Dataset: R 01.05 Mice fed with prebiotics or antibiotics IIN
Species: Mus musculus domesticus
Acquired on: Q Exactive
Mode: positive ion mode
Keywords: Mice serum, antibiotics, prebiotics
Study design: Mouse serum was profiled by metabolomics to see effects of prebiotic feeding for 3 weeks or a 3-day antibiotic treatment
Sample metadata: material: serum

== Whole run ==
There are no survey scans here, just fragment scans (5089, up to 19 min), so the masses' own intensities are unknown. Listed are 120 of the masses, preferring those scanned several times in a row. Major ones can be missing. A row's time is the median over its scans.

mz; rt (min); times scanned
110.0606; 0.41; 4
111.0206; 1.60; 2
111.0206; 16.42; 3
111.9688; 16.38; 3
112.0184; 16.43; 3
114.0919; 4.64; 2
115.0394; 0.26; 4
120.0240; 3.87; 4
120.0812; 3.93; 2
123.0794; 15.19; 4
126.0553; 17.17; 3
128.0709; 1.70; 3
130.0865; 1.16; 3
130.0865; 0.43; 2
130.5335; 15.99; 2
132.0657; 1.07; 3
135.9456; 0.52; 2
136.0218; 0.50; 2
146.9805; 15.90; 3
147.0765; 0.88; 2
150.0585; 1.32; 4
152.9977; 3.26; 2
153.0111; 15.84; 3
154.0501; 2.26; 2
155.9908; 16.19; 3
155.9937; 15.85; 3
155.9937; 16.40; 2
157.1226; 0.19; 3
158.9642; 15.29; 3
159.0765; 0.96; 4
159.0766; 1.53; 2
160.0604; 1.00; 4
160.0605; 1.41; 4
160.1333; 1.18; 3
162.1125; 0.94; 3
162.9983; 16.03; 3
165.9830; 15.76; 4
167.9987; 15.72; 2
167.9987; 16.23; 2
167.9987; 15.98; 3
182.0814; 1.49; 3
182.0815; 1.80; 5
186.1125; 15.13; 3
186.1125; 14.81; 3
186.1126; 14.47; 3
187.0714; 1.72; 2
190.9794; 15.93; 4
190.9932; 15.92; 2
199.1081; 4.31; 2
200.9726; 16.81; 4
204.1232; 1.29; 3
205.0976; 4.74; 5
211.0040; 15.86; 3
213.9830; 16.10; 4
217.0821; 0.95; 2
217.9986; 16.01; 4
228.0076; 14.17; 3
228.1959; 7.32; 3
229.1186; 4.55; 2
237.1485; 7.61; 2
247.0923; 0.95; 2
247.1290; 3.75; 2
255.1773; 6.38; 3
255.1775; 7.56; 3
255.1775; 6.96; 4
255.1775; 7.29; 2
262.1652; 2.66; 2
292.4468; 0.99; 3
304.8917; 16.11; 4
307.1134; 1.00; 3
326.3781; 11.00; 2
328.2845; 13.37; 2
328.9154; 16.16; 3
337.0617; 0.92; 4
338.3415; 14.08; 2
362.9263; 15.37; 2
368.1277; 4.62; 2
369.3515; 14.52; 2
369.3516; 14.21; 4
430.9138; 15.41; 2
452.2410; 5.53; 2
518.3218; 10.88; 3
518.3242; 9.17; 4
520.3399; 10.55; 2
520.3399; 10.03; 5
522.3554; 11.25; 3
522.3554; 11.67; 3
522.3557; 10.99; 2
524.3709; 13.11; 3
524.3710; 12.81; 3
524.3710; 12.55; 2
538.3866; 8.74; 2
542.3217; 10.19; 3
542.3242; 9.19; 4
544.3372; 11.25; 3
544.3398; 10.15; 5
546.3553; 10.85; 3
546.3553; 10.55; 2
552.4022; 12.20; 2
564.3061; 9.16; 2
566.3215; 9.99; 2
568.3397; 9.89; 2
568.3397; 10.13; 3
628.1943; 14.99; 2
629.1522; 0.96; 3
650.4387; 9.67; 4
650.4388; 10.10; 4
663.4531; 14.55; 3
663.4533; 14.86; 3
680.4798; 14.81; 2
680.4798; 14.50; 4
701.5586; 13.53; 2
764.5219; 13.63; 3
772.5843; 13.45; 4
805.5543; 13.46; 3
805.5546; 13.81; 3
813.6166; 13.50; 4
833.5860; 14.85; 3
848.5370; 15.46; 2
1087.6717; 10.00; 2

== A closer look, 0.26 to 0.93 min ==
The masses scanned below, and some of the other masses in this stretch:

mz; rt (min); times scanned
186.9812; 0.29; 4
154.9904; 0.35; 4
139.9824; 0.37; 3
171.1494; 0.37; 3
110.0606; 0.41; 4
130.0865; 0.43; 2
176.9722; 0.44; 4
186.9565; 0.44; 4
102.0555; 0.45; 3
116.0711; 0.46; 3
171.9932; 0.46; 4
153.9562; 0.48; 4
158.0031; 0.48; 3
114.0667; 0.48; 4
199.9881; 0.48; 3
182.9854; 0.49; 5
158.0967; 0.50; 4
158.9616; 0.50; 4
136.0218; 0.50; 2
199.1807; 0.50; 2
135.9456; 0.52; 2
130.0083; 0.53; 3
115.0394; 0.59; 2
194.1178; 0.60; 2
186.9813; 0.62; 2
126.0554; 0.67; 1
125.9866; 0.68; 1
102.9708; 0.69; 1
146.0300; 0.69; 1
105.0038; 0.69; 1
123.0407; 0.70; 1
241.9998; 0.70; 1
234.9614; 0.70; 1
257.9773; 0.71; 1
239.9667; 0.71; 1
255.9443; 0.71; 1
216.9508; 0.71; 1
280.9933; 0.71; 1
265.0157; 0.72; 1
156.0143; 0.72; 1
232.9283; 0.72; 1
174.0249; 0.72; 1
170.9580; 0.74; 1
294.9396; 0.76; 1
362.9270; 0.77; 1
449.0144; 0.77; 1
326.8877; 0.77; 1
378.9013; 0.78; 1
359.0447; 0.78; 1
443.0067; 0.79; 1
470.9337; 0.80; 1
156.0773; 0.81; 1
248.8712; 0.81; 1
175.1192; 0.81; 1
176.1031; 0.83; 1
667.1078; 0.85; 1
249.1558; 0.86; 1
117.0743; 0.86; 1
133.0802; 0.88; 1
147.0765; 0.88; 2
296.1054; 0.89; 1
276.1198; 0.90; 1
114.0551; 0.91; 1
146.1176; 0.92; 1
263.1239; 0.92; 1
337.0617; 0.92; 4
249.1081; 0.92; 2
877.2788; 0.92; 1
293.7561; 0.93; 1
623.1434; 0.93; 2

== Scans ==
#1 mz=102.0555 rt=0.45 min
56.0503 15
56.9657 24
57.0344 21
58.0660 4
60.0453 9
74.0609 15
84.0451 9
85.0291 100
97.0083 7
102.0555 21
C4H8NO2+; most likely C4H7NO2 as [M+H]+. No structure assigned. Confidence 0.73.
Annotated peaks: 102.0555 = precursor | 85.0291 = C4H5O2+ (loss of NH3) | 84.0451 = C4H6NO+ (loss of H2O) | 74.0609 = C3H8NO+ (loss of CO) | 60.0453 = C2H6NO+ (loss of C2H2O) | 58.0660 = C3H8N+ (loss of CO2) | 57.0344 = C3H5O+ (loss of CH3NO) | 56.0503 = C3H6N+ (loss of CH2O2)
Chance of each structure for C4H7NO2 [M+H]+: Acetoacetamide, CC(=O)CC(N)=O 0.27 | none of these 0.73

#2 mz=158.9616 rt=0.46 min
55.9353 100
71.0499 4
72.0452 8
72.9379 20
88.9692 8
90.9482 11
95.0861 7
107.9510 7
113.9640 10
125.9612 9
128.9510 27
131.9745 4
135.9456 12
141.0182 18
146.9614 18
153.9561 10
Reads as salt cluster ion. Confidence 0.97.

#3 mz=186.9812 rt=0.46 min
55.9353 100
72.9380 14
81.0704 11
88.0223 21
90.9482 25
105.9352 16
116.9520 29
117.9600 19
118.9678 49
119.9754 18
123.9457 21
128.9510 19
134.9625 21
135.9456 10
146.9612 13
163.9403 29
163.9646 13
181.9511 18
Reads as inorganic or metal-containing ion. Confidence 0.80.

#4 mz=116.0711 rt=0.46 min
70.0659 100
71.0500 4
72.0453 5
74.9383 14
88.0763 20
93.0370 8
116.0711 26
[M+H]+ of C5H9NO2, probably Proline, O=C(O)C1CCCN1. Confidence 0.72.
Annotated peaks: 116.0711 = precursor | 88.0763 = C4H10NO+ (loss of CO) | 72.0453 = C3H6NO+ (loss of C2H4O) | 71.0500 = C4H7O+ (loss of CH3NO) | 70.0659 = C4H8N+ pyrrolinium (proline/pyrrolidine immonium)
Chance of each structure for C5H9NO2 [M+H]+: Proline, O=C(O)C1CCCN1 0.72 | none of these 0.28

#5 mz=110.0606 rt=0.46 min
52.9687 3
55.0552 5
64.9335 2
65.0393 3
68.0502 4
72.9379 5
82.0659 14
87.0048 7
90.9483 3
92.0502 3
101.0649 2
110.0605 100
Best ion formula, uncertain: C6H8NO+. This scan alone may not settle the call. Confidence 0.90.
Annotated peaks: 110.0605 = precursor | 92.0502 = C6H6N+ (loss of H2O) | 82.0659 = C5H8N+ (loss of CO) | 68.0502 = C4H6N+ (loss of C2H2O) | 65.0393 = C5H5+ (loss of CH3NO) | 55.0552 = C4H7+ (loss of C2HNO)

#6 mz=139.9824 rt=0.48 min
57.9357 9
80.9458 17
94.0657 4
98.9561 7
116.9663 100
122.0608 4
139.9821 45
Reads as inorganic or metal-containing ion. Confidence 0.80.

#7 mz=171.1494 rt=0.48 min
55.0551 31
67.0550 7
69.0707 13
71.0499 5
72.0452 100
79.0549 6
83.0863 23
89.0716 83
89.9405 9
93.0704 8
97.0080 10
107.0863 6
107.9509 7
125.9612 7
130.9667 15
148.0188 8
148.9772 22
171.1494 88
C9H19N2O+; most likely C9H18N2O as [M+H]+. No structure assigned. Confidence 0.89.
Annotated peaks: 171.1494 = precursor | 107.0863 = C8H11+ | 93.0704 = C7H9+ | 89.0716 = C3H9N2O+ (loss of C6H10) | 83.0863 = C6H11+ (loss of C3H8N2O) | 79.0549 = C6H7+ | 72.0452 = C3H6NO+ (loss of C6H13N) | 71.0499 = C4H7O+ | 69.0707 = C5H9+ | 67.0550 = C5H7+ | 55.0551 = C4H7+
Chance of each structure for C9H18N2O [M+H]+: 3-Cyclohexyl-1,1-dimethylurea, CN(C)C(=O)NC1CCCCC1 0.37 | none of these 0.63

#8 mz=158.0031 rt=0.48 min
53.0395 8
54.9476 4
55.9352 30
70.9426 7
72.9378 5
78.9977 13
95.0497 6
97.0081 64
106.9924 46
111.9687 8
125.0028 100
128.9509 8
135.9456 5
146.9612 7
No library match. Formula: undetermined. By mass alone: 53.0395 C4H5+.

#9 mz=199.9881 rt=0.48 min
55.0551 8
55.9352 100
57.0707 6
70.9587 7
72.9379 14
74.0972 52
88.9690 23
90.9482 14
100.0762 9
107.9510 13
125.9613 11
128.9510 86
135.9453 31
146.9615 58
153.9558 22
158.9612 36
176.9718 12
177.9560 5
Reads as inorganic or metal-containing ion. Confidence 0.80.

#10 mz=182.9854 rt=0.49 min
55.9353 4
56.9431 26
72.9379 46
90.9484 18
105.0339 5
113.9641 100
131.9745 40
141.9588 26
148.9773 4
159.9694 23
Reads as inorganic or metal-containing ion. Confidence 0.80.

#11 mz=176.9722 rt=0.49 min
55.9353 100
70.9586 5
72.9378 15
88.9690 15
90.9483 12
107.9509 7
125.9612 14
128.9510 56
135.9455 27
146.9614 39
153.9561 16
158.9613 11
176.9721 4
Reads as inorganic or metal-containing ion. Confidence 0.80.

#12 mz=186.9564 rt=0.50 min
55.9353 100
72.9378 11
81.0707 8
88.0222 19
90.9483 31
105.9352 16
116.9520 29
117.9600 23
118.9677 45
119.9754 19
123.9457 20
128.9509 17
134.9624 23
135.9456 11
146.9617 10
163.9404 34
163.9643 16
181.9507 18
Reads as inorganic or metal-containing ion. Confidence 0.80.

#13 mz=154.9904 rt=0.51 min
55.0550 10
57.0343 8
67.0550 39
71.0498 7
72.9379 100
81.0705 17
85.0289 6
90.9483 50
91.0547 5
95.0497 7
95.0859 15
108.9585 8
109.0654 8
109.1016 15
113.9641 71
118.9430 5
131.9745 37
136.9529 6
Probably not a sample metabolite as such: iron adduct ion, FeC4H7N2O+. Confidence 0.97.

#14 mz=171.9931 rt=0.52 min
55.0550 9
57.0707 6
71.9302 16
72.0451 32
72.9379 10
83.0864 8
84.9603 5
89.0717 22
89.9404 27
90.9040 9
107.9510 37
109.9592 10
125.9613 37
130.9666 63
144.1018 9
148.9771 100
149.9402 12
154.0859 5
Reads as inorganic or metal-containing ion. Confidence 0.80.

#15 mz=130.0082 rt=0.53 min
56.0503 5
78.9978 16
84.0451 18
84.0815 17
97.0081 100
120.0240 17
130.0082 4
Probably not a sample metabolite as such: aluminium adduct ion, AlC3H5NO3+. Confidence 0.52.

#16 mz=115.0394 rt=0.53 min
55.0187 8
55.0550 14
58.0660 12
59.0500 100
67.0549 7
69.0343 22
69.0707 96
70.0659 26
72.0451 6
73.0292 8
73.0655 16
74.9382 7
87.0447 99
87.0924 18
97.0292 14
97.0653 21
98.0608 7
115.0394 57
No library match. Formula: undetermined. Losses from the precursor: H2O to 97.0292, CO to 87.0447, CH2O2 to 69.0343. By mass alone: 97.0292 C5H5O2+, 87.0447 C4H7O2+, 73.0292 C3H5O2+, 69.0343 C4H5O+, 67.0549 C5H7+, 59.0500 C3H7O+, 55.0550 C4H7+, 55.0187 C3H3O+.

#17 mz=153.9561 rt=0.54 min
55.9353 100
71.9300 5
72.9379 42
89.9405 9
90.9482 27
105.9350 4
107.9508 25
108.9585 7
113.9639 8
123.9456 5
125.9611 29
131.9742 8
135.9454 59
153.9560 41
Reads as inorganic or metal-containing ion. Confidence 0.80.

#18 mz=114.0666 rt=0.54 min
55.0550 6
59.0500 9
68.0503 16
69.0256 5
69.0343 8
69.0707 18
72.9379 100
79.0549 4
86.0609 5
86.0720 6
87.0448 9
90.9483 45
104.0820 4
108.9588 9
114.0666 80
Best ion formula, uncertain: C4H8N3O+.

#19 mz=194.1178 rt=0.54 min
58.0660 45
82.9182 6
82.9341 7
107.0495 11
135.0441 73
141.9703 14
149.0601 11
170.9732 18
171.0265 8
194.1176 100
[M]+ of C11H16NO2; best candidate, uncertain: (4-carboxyphenyl)methyl-trimethylazanium, C[N+](C)(C)Cc1ccc(C(=O)O)cc1. Confidence 0.54.
Annotated peaks: 194.1176 = precursor | 149.0601 = C9H9O2+ (loss of C2H7N) | 135.0441 = C8H7O2+ (loss of C3H9N) | 107.0495 = C7H7O+ (loss of C4H9NO) | 58.0660 = C3H8N+
Chance of each structure for C11H16NO2 [M]+: (4-carboxyphenyl)methyl-trimethylazanium, C[N+](C)(C)Cc1ccc(C(=O)O)cc1 0.54 | (3-carboxyphenyl)methyl-trimethylazanium, C[N+](C)(C)Cc1cccc(C(=O)O)c1 0.06 | none of these 0.40

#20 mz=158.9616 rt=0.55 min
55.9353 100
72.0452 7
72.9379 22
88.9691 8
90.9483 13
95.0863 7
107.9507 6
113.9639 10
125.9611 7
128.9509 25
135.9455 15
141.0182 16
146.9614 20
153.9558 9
Reads as salt cluster ion. Confidence 0.80.

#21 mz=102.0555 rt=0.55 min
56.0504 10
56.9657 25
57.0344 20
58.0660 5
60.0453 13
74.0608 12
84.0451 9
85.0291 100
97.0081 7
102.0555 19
C4H8NO2+; most likely C4H7NO2 as [M+H]+. No structure assigned. Confidence 0.74.
Annotated peaks: 102.0555 = precursor | 85.0291 = C4H5O2+ (loss of NH3) | 84.0451 = C4H6NO+ (loss of H2O) | 74.0608 = C3H8NO+ (loss of CO) | 60.0453 = C2H6NO+ (loss of C2H2O) | 58.0660 = C3H8N+ (loss of CO2) | 57.0344 = C3H5O+ (loss of CH3NO) | 56.0504 = C3H6N+ (loss of CH2O2)
Chance of each structure for C4H7NO2 [M+H]+: Acetoacetamide, CC(=O)CC(N)=O 0.27 | none of these 0.73

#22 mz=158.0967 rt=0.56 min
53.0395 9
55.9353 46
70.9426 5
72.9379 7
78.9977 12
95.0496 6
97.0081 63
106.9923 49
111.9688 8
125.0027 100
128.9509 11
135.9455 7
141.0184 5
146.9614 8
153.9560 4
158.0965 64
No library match. Formula: undetermined. By mass alone: 53.0395 C4H5+.

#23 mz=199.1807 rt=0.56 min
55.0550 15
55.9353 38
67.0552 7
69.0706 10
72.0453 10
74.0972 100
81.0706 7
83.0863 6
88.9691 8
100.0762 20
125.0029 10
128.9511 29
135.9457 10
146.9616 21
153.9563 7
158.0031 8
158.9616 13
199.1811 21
Best ion formula, uncertain: C11H23N2O+. Confidence 0.57.
Annotated peaks: 199.1811 = precursor | 100.0762 = C5H10NO+ (loss of C6H13N) | 83.0863 = C6H11+ | 81.0706 = C6H9+ | 74.0972 = C4H12N+ | 72.0453 = C3H6NO+ | 69.0706 = C5H9+ | 67.0552 = C5H7+ | 55.0550 = C4H7+
Chance of each structure for C11H22N2O [M+H]+: 3-cyclohexyl-1,1-diethylurea, CCN(CC)C(=O)NC1CCCCC1 0.35 | none of these 0.65

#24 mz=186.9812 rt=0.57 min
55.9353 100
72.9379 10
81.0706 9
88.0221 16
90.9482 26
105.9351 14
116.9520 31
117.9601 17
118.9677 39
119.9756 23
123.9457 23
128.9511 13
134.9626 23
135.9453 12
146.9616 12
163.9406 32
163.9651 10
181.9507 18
Reads as inorganic or metal-containing ion. Confidence 0.80.

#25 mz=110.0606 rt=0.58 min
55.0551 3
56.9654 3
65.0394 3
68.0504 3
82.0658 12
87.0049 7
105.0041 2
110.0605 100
C6H8NO+; most likely C6H7NO as [M+H]+. No structure assigned. Confidence 0.78.
Annotated peaks: 110.0605 = precursor | 82.0658 = C5H8N+ (loss of CO) | 68.0504 = C4H6N+ (loss of C2H2O) | 65.0394 = C5H5+ (loss of CH3NO) | 55.0551 = C4H7+ (loss of C2HNO)

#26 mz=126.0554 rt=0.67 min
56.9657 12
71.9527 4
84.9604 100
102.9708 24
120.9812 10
The ion is C6H8NO2+. Some main peaks are unassigned, so the spectrum may be mixed.

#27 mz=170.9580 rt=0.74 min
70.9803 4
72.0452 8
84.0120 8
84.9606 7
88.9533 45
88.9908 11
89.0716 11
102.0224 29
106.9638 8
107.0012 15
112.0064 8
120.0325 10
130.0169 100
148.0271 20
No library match. Formula: undetermined.

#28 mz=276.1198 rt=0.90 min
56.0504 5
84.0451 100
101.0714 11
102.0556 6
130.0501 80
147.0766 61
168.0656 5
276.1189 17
The ion is C10H18N3O6+. Confidence 1.00. Likely class: Carboxylic acids and derivatives.
Annotated peaks: 276.1189 = precursor | 168.0656 = C8H10NO3+ | 147.0766 = C5H11N2O3+ | 130.0501 = C5H8NO3+ | 102.0556 = C4H8NO2+ | 101.0714 = C4H9N2O+ | 84.0451 = C4H6NO+ | 56.0504 = C3H6N+

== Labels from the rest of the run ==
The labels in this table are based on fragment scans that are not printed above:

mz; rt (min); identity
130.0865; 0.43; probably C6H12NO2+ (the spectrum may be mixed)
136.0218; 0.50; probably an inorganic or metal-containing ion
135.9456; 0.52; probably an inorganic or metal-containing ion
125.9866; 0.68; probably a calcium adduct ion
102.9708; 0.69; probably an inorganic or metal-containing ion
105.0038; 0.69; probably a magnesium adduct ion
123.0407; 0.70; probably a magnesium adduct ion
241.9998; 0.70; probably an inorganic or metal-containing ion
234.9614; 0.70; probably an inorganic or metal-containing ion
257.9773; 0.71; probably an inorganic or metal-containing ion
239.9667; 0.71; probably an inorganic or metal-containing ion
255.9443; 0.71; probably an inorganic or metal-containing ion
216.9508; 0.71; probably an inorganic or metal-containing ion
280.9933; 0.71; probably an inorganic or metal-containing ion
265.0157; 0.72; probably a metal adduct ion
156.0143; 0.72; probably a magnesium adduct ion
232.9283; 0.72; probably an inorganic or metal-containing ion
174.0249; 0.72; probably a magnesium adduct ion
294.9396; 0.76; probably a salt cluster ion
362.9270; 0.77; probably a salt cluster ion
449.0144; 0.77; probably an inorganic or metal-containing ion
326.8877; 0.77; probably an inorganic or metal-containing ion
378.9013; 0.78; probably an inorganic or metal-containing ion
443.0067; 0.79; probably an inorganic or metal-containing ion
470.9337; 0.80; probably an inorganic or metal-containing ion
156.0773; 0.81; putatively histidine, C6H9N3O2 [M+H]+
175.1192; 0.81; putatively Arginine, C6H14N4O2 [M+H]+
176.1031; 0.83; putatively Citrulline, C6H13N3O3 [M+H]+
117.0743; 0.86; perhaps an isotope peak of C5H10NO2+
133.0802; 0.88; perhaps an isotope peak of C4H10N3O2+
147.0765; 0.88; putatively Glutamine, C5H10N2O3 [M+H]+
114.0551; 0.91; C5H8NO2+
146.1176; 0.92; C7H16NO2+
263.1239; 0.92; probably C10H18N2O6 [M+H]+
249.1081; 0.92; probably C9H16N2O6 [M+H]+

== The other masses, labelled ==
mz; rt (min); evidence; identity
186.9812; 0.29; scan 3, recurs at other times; probably an inorganic or metal-containing ion (perhaps background, or a peak's tail)
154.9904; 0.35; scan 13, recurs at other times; probably an iron adduct ion (perhaps background, or a peak's tail)
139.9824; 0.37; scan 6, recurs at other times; probably an inorganic or metal-containing ion (perhaps background, or a peak's tail)
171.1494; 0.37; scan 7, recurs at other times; probably C9H18N2O [M+H]+ (perhaps background, or a peak's tail)
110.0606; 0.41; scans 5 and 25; probably C6H7NO [M+H]+
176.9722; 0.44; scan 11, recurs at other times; probably an inorganic or metal-containing ion (perhaps background, or a peak's tail)
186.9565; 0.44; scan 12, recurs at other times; probably an inorganic or metal-containing ion (perhaps background, or a peak's tail)
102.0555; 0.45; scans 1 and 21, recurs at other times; probably C4H7NO2 [M+H]+ (perhaps background, or a peak's tail)
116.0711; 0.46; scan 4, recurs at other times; likely Proline, C5H9NO2 [M+H]+ (perhaps background, or a peak's tail)
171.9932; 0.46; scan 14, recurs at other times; probably an inorganic or metal-containing ion (perhaps background, or a peak's tail)
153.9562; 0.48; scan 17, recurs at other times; probably an inorganic or metal-containing ion (perhaps background, or a peak's tail)
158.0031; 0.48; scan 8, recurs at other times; unknown (perhaps background, or a peak's tail)
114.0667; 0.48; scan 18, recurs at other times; tentatively C4H8N3O+ (perhaps background, or a peak's tail)
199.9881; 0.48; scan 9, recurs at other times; probably an inorganic or metal-containing ion (perhaps background, or a peak's tail)
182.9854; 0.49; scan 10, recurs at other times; probably an inorganic or metal-containing ion (perhaps background, or a peak's tail)
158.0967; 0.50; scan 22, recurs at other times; unknown (perhaps background, or a peak's tail)
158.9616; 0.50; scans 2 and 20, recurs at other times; probably a salt cluster ion (perhaps background, or a peak's tail)
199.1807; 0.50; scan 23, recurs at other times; tentatively C11H23N2O+ (perhaps background, or a peak's tail)
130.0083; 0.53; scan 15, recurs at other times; probably an aluminium adduct ion (perhaps background, or a peak's tail)
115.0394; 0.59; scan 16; unknown
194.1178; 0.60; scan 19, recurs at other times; tentatively (4-carboxyphenyl)methyl-trimethylazanium, C11H16NO2 [M]+, usually a lab contaminant (perhaps background, or a peak's tail)
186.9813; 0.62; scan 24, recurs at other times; probably an inorganic or metal-containing ion (perhaps background, or a peak's tail)
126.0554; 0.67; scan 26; probably C6H8NO2+ (the spectrum may be mixed)
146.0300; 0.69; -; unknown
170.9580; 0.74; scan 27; unknown
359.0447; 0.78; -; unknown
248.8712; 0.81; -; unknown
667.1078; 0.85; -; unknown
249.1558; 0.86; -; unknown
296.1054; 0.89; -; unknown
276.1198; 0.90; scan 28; C10H18N3O6+
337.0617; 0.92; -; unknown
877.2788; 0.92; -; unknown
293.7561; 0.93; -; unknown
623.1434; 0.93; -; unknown